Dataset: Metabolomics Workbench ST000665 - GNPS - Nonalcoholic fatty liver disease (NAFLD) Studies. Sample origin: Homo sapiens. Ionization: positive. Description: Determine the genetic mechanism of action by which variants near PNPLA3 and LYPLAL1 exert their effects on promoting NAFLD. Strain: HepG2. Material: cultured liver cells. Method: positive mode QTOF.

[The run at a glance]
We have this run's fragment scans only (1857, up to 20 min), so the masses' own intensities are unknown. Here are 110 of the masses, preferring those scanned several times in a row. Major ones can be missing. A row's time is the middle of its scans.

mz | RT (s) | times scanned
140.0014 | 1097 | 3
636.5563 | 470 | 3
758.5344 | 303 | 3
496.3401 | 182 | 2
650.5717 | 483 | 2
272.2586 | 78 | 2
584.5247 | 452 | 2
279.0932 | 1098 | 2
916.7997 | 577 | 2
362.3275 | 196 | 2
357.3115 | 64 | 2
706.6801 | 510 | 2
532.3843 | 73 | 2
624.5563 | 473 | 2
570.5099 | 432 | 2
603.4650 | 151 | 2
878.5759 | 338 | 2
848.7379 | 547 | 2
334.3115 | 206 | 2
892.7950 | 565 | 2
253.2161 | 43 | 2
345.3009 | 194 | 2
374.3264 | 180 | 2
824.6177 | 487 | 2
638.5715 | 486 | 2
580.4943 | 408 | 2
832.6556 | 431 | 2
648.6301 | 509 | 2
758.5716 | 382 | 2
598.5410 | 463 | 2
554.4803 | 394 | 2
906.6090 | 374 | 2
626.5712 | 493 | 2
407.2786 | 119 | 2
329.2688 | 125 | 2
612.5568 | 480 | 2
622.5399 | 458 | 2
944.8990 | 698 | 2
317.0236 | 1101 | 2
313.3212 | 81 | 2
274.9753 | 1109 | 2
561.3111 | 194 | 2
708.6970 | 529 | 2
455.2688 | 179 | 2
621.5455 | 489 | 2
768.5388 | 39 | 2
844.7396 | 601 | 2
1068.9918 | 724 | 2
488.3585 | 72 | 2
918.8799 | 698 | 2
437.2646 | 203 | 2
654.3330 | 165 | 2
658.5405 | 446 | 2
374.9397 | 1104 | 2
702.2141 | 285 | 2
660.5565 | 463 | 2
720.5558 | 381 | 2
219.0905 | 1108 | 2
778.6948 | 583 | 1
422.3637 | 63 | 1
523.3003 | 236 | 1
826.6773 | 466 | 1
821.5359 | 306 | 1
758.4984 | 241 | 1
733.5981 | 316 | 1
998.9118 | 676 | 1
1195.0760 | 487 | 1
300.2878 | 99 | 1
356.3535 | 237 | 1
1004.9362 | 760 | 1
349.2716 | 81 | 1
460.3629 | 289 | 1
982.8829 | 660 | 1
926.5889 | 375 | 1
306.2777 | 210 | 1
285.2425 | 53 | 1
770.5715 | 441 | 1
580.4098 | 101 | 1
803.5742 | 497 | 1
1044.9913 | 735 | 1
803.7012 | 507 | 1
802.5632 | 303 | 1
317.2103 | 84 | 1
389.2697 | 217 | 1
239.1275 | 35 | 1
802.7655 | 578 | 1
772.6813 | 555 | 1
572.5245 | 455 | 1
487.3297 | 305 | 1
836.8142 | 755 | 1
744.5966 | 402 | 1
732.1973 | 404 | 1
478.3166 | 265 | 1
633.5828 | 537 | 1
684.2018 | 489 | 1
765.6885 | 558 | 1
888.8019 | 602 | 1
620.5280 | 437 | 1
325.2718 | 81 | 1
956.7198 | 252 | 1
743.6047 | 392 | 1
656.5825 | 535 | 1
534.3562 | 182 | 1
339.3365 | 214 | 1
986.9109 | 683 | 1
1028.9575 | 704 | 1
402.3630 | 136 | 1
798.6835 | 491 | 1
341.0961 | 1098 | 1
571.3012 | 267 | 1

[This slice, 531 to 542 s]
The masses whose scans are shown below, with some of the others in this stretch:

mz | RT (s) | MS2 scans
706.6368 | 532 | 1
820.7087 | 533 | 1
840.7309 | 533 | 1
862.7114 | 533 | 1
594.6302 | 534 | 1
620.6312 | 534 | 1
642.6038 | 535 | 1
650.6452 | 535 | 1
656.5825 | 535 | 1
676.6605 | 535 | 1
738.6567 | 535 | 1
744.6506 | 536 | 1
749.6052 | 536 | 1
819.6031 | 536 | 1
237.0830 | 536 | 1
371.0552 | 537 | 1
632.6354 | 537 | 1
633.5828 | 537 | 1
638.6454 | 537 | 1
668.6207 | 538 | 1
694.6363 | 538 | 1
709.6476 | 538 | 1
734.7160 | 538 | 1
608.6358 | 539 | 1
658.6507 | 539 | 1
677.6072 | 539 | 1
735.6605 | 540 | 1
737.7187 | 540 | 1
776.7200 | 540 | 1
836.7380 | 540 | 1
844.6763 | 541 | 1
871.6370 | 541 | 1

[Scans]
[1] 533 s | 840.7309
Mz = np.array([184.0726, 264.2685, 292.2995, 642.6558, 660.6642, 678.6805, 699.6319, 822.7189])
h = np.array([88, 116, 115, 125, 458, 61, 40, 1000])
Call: Likely formula C50H97NO8 ([M+H]+, ion C50H98NO8+). Class: Sphingolipids.
Peaks: m/z 822.7189 C50H96NO7+ loss of H2O | m/z 678.6805 C44H88NO3+ | m/z 660.6642 C44H86NO2+ | m/z 642.6558 C44H84NO+ | m/z 292.2995 C20H38N+ | m/z 264.2685 C18H34N+

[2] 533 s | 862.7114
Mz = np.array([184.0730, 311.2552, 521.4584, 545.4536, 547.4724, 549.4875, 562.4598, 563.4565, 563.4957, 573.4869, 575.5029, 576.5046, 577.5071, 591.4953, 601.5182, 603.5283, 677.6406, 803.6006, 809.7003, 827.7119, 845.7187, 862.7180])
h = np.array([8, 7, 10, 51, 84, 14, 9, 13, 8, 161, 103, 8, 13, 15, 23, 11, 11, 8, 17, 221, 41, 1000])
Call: Comes out with scan 1, and together they fit one molecule, C50H97NO8, as [M+H]+ there and [M+Na]+ here. The ion is then C50H97NNaO8+.
Peaks: m/z 862.7180 C50H97NNaO8+ (precursor) | m/z 601.5182 C37H70NaO4+ | m/z 573.4869 C35H66NaO4+ | m/z 563.4565 C31H63O8+ | m/z 545.4536 C33H62NaO4+

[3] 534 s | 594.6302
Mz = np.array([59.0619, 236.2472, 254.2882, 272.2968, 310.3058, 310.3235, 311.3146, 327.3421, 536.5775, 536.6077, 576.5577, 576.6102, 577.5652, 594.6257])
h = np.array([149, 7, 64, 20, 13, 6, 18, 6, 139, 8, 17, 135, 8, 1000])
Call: Likely inorganic or metal-containing ion.

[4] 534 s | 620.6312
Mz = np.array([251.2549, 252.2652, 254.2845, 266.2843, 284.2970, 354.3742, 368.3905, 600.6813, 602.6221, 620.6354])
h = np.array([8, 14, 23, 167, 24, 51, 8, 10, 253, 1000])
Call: Ion formula C41H82NO2+; adduct and structure open. Class: Sphingolipids.
Peaks: m/z 620.6354 C41H82NO2+ (precursor) | m/z 602.6221 C41H80NO+ loss of H2O | m/z 354.3742 C23H48NO+ | m/z 284.2970 C18H38NO+ | m/z 266.2843 C18H36N+ | m/z 254.2845 C17H36N+

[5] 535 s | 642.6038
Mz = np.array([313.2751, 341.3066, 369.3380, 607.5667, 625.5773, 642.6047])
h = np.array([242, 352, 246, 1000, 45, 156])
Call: Fragments are those of a diacylglycerol. Mass fits DG 36:0, C39H76O5, as [M+NH4]+.
Peaks: m/z 642.6047 C39H80NO5+ (precursor) | m/z 625.5773 C39H77O5+ loss of NH3 | m/z 607.5667 C39H75O4+ loss of H2O + NH3 | m/z 369.3380 C23H45O3+ | m/z 341.3066 C21H41O3+ | m/z 313.2751 C19H37O3+

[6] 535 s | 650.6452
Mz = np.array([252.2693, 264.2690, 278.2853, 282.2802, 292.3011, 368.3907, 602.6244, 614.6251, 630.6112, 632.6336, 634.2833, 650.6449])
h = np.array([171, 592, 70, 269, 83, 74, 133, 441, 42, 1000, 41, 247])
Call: The fragments point to ceramide: Cer 18:1;O2/24:0, C42H83NO3, [M+H]+. Double-bond positions are not determined.
Peaks: m/z 650.6449 C42H84NO3+ (precursor) | m/z 632.6336 C42H82NO2+ loss of H2O | m/z 614.6251 C42H80NO+ loss of 2 H2O | m/z 602.6244 C41H80NO+ loss of CH4O2 | m/z 368.3907 C24H50NO+ | m/z 292.3011 C20H38N+ | m/z 282.2802 C18H36NO+ | m/z 278.2853 C19H36N+ | m/z 264.2690 C18H34N+ | m/z 252.2693 C17H34N+

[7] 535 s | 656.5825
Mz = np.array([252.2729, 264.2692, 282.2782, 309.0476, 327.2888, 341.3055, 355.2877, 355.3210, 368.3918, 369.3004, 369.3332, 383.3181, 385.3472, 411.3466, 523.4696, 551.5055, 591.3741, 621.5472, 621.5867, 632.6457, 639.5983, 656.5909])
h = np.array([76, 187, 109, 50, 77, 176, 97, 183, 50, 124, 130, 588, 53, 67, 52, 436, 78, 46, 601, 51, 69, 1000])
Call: The ion is best explained as C39H78NO6+.
Peaks: m/z 656.5909 C39H78NO6+ (precursor) | m/z 621.5472 C39H73O5+ loss of H2O + NH3 | m/z 551.5055 C35H67O4+ | m/z 523.4696 C33H63O4+ | m/z 411.3466 C25H47O4+ | m/z 383.3181 C23H43O4+ | m/z 369.3004 C22H41O4+ | m/z 368.3918 C24H50NO+ | m/z 355.3210 C22H43O3+ | m/z 341.3055 C21H41O3+ | m/z 327.2888 C20H39O3+ | m/z 282.2782 C18H36NO+ | m/z 264.2692 C18H34N+

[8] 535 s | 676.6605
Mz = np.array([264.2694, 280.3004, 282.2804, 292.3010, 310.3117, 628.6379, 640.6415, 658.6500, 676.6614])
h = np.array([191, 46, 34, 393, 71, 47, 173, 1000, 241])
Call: Tentatively the lipid Cer 44:2;O2 (C44H85NO3, [M+H]+).
Peaks: m/z 676.6614 C44H86NO3+ (precursor) | m/z 658.6500 C44H84NO2+ loss of H2O | m/z 640.6415 C44H82NO+ loss of 2 H2O | m/z 628.6379 C43H82NO+ loss of CH4O2 | m/z 310.3117 C20H40NO+ | m/z 292.3010 C20H38N+ | m/z 280.3004 C19H38N+ | m/z 264.2694 C18H34N+

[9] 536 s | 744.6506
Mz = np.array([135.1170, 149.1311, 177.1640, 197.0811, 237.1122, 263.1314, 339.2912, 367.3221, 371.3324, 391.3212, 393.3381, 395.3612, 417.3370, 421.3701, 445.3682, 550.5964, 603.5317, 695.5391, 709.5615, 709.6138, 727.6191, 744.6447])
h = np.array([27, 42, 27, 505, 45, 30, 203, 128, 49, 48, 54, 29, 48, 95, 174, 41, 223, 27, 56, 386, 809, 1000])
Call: Level 3: DG 44:5 | C47H82O5 | [M+NH4]+.
Peaks: m/z 744.6447 C47H86NO5+ (precursor) | m/z 709.6138 C47H81O4+ loss of H2O + NH3 | m/z 603.5317 C39H71O4+ | m/z 550.5964 C37H76NO+ | m/z 445.3682 C29H49O3+ | m/z 421.3701 C27H49O3+ | m/z 417.3370 C27H45O3+ | m/z 393.3381 C25H45O3+ | m/z 391.3212 C25H43O3+ | m/z 371.3324 C26H43O+ | m/z 367.3221 C23H43O3+ | m/z 339.2912 C21H39O3+ | m/z 237.1122 C13H17O4+ | m/z 197.0811 C10H13O4+

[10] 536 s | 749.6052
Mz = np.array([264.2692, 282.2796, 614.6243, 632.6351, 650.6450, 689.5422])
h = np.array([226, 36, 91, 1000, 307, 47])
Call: Comes out with scan 9, and the two masses fit one molecule, C47H82O5, as [M+NH4]+ there and [M+Na]+ here. The ion is then C47H82NaO5+.

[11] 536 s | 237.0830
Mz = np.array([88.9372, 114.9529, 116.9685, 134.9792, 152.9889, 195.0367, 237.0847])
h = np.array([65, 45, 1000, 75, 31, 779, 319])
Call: Likely inorganic or metal-containing ion.

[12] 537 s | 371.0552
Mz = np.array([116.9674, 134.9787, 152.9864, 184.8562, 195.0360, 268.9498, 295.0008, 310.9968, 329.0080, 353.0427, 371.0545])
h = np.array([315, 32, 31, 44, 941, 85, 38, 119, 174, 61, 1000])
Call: Likely metal adduct ion.

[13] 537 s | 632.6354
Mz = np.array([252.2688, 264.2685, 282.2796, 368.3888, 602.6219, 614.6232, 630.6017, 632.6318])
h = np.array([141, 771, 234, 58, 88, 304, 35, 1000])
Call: Appears at about the same time as scan 6, and together they fit one molecule, C42H83NO3, as [M+H]+ there and [M+H-H2O]+ here. That would make the ion C42H82NO2+.
Peaks: m/z 632.6318 C42H82NO2+ (precursor) | m/z 614.6232 C42H80NO+ loss of H2O | m/z 602.6219 C41H80NO+ loss of CH2O | m/z 368.3888 C24H50NO+ | m/z 282.2796 C18H36NO+ | m/z 264.2685 C18H34N+ | m/z 252.2688 C17H34N+

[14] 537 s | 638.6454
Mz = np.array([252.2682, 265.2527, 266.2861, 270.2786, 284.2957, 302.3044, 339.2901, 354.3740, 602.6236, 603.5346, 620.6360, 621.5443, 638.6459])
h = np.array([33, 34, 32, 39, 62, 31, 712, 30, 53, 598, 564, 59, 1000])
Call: Likely formula C41H83NO3 ([M+H]+, ion C41H84NO3+).
Peaks: m/z 638.6459 C41H84NO3+ (precursor) | m/z 620.6360 C41H82NO2+ loss of H2O | m/z 602.6236 C41H80NO+ loss of 2 H2O | m/z 354.3740 C23H48NO+ | m/z 339.2901 C21H39O3+ | m/z 302.3044 C18H40NO2+ | m/z 284.2957 C18H38NO+ | m/z 270.2786 C17H36NO+ | m/z 266.2861 C18H36N+ | m/z 265.2527 C18H33O+ | m/z 252.2682 C17H34N+

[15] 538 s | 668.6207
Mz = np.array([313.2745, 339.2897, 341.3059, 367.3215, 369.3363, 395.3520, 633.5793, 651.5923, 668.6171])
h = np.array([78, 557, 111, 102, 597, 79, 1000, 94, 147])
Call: Level 3: DG 18:1_20:0 | C41H78O5 | [M+NH4]+.
Peaks: m/z 668.6171 C41H82NO5+ (precursor) | m/z 651.5923 C41H79O5+ loss of NH3 | m/z 633.5793 C41H77O4+ loss of H2O + NH3 | m/z 395.3520 C25H47O3+ | m/z 369.3363 C23H45O3+ | m/z 367.3215 C23H43O3+ | m/z 341.3059 C21H41O3+ | m/z 339.2897 C21H39O3+ | m/z 313.2745 C19H37O3+

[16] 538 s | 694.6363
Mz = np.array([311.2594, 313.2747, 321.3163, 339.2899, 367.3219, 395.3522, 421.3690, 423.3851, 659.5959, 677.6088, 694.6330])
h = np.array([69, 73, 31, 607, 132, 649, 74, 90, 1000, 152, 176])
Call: Lipid: DG 18:1_22:1 (C43H80O5, [M+NH4]+).
Peaks: m/z 694.6330 C43H84NO5+ (precursor) | m/z 677.6088 C43H81O5+ loss of NH3 | m/z 659.5959 C43H79O4+ loss of H2O + NH3 | m/z 423.3851 C27H51O3+ | m/z 421.3690 C27H49O3+ | m/z 395.3522 C25H47O3+ | m/z 367.3219 C23H43O3+ | m/z 339.2899 C21H39O3+ | m/z 313.2747 C19H37O3+ | m/z 311.2594 C19H35O3+

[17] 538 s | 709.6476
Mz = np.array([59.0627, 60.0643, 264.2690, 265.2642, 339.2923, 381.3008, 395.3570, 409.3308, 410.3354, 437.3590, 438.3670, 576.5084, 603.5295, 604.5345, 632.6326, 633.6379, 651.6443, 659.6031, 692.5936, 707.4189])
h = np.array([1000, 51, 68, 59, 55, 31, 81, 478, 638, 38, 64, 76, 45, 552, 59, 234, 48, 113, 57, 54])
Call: Ion formula C43H85N2O5+; adduct and structure open. Another ion of the same compound would help confirm this.

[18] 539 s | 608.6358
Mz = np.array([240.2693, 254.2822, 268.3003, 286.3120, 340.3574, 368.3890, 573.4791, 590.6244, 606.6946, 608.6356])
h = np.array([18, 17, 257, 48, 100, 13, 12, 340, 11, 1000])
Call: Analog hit: Cer 40:0;O2 | [M+H]+ | delta -15.9949 | -O. Formula C40H81NO2, [M+H]+. Most simply one oxygen fewer (a deoxy form), position undetermined. Treat the relationship as a lead only.
Peaks: m/z 608.6356 C40H82NO2+ (precursor) | m/z 590.6244 C40H80NO+ loss of H2O | m/z 368.3890 C24H50NO+ | m/z 340.3574 C22H46NO+ | m/z 286.3120 C18H40NO+ | m/z 268.3003 C18H38N+ | m/z 240.2693 C16H34N+

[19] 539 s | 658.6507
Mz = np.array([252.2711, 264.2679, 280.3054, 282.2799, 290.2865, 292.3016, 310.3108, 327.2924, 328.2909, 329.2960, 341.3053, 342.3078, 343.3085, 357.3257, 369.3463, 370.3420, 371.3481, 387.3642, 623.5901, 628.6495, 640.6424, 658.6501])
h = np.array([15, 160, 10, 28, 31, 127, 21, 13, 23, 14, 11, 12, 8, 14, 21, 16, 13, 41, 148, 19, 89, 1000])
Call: Comes out with scan 8, and the two masses fit one molecule, C44H85NO3, as [M+H]+ there and [M+H-H2O]+ here. Cer 44:2;O2, C44H85NO3, [M+H-H2O]+; ceramide by its class-specific fragments.
Peaks: m/z 658.6501 C44H84NO2+ (precursor) | m/z 640.6424 C44H82NO+ loss of H2O | m/z 387.3642 C27H47O+ | m/z 310.3108 C20H40NO+ | m/z 292.3016 C20H38N+ | m/z 290.2865 C20H36N+ | m/z 282.2799 C18H36NO+ | m/z 264.2679 C18H34N+ | m/z 252.2711 C17H34N+

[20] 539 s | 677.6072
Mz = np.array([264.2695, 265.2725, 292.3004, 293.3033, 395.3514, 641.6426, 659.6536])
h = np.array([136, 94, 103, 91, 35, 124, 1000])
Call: Appears at about the same time as scan 16, and the two masses fit one molecule, C43H80O5, as [M+NH4]+ there and [M+H]+ here. That would make the ion C43H81O5+.

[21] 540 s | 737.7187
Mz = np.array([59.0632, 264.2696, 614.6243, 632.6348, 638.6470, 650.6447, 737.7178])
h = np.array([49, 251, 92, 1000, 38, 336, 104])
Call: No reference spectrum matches. Candidate ion formulas, none certain: C46H93N2O4+, score 0.14.

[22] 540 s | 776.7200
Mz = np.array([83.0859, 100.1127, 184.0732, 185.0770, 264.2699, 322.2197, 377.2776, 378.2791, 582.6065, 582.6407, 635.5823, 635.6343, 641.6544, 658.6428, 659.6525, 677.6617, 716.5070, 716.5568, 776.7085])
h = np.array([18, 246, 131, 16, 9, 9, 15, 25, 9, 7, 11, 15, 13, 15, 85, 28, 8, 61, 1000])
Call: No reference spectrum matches. Formula: undetermined. Fragments with one fitting formula: 100.1127 C6H14N+, 83.0859 C6H11+.

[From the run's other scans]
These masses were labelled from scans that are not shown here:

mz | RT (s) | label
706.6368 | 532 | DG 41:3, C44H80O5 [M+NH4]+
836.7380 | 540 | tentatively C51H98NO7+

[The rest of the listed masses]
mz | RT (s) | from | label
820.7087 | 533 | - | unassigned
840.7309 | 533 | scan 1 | probably C50H97NO8 [M+H]+
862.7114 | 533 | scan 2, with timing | probably [M+Na]+ of the molecule that gives 840.7309 (C50H97NO8)
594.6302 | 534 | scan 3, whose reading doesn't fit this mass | unassigned
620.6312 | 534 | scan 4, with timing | probably [M+H-H2O]+ of the molecule that gives 638.6454 (C41H83NO3)
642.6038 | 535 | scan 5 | DG 36:0, C39H76O5 [M+NH4]+
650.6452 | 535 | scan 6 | Cer 18:1;O2/24:0, C42H83NO3 [M+H]+
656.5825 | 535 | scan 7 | C39H78NO6+
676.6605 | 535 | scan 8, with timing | probably [M+H]+ of the molecule that gives 658.6507 (Cer 44:2;O2)
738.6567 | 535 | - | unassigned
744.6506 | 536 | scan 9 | DG 44:5, C47H82O5 [M+NH4]+
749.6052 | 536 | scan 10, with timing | probably [M+Na]+ of the molecule that gives 744.6506 (DG 44:5)
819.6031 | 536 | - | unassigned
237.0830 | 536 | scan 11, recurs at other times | probably an inorganic or metal-containing ion (perhaps background, or a peak's tail)
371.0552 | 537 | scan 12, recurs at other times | probably a metal adduct ion (perhaps background, or a peak's tail)
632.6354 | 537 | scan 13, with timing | probably [M+H-H2O]+ of the molecule that gives 650.6452 (Cer 18:1;O2/24:0)
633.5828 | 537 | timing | probably [M+H-H2O]+ of the molecule that gives 668.6207 (DG 18:1_20:0)
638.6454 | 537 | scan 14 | probably C41H83NO3 [M+H]+
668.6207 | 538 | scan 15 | DG 18:1_20:0, C41H78O5 [M+NH4]+
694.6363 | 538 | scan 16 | DG 18:1_22:1, C43H80O5 [M+NH4]+
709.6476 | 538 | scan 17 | probably C43H85N2O5+
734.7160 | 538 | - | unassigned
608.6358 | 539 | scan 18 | probably C40H81NO2 [M+H]+
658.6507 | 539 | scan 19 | Cer 44:2;O2, C44H85NO3 [M+H-H2O]+
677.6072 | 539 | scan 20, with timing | probably [M+H]+ of the molecule that gives 694.6363 (DG 18:1_22:1)
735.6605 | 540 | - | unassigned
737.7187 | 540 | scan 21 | unassigned
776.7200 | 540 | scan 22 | unassigned
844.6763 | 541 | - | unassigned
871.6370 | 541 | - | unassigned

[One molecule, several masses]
- At 533 s, 2 masses probably come from one molecule, C50H97NO8: 840.7309 [M+H]+ and 862.7114 [M+Na]+.
- At 535 s, 2 masses probably come from one molecule, Cer 18:1;O2/24:0 (C42H83NO3): 650.6452 [M+H]+ and 632.6354 [M+H-H2O]+.
- At 536 s, 2 masses probably come from one molecule, DG 44:5 (C47H82O5): 744.6506 [M+NH4]+ and 749.6052 [M+Na]+.
- At 537 s, 2 masses probably come from one molecule, C41H83NO3: 638.6454 [M+H]+ and 620.6312 [M+H-H2O]+.
- At 538 s, 2 masses probably come from one molecule, DG 18:1_20:0 (C41H78O5): 668.6207 [M+NH4]+ and 633.5828 [M+H-H2O]+.
- At 538 s, 2 masses probably come from one molecule, DG 18:1_22:1 (C43H80O5): 694.6363 [M+NH4]+ and 677.6072 [M+H]+.
- At 539 s, 2 masses probably come from one molecule, Cer 44:2;O2 (C44H85NO3): 658.6507 [M+H-H2O]+ and 676.6605 [M+H]+.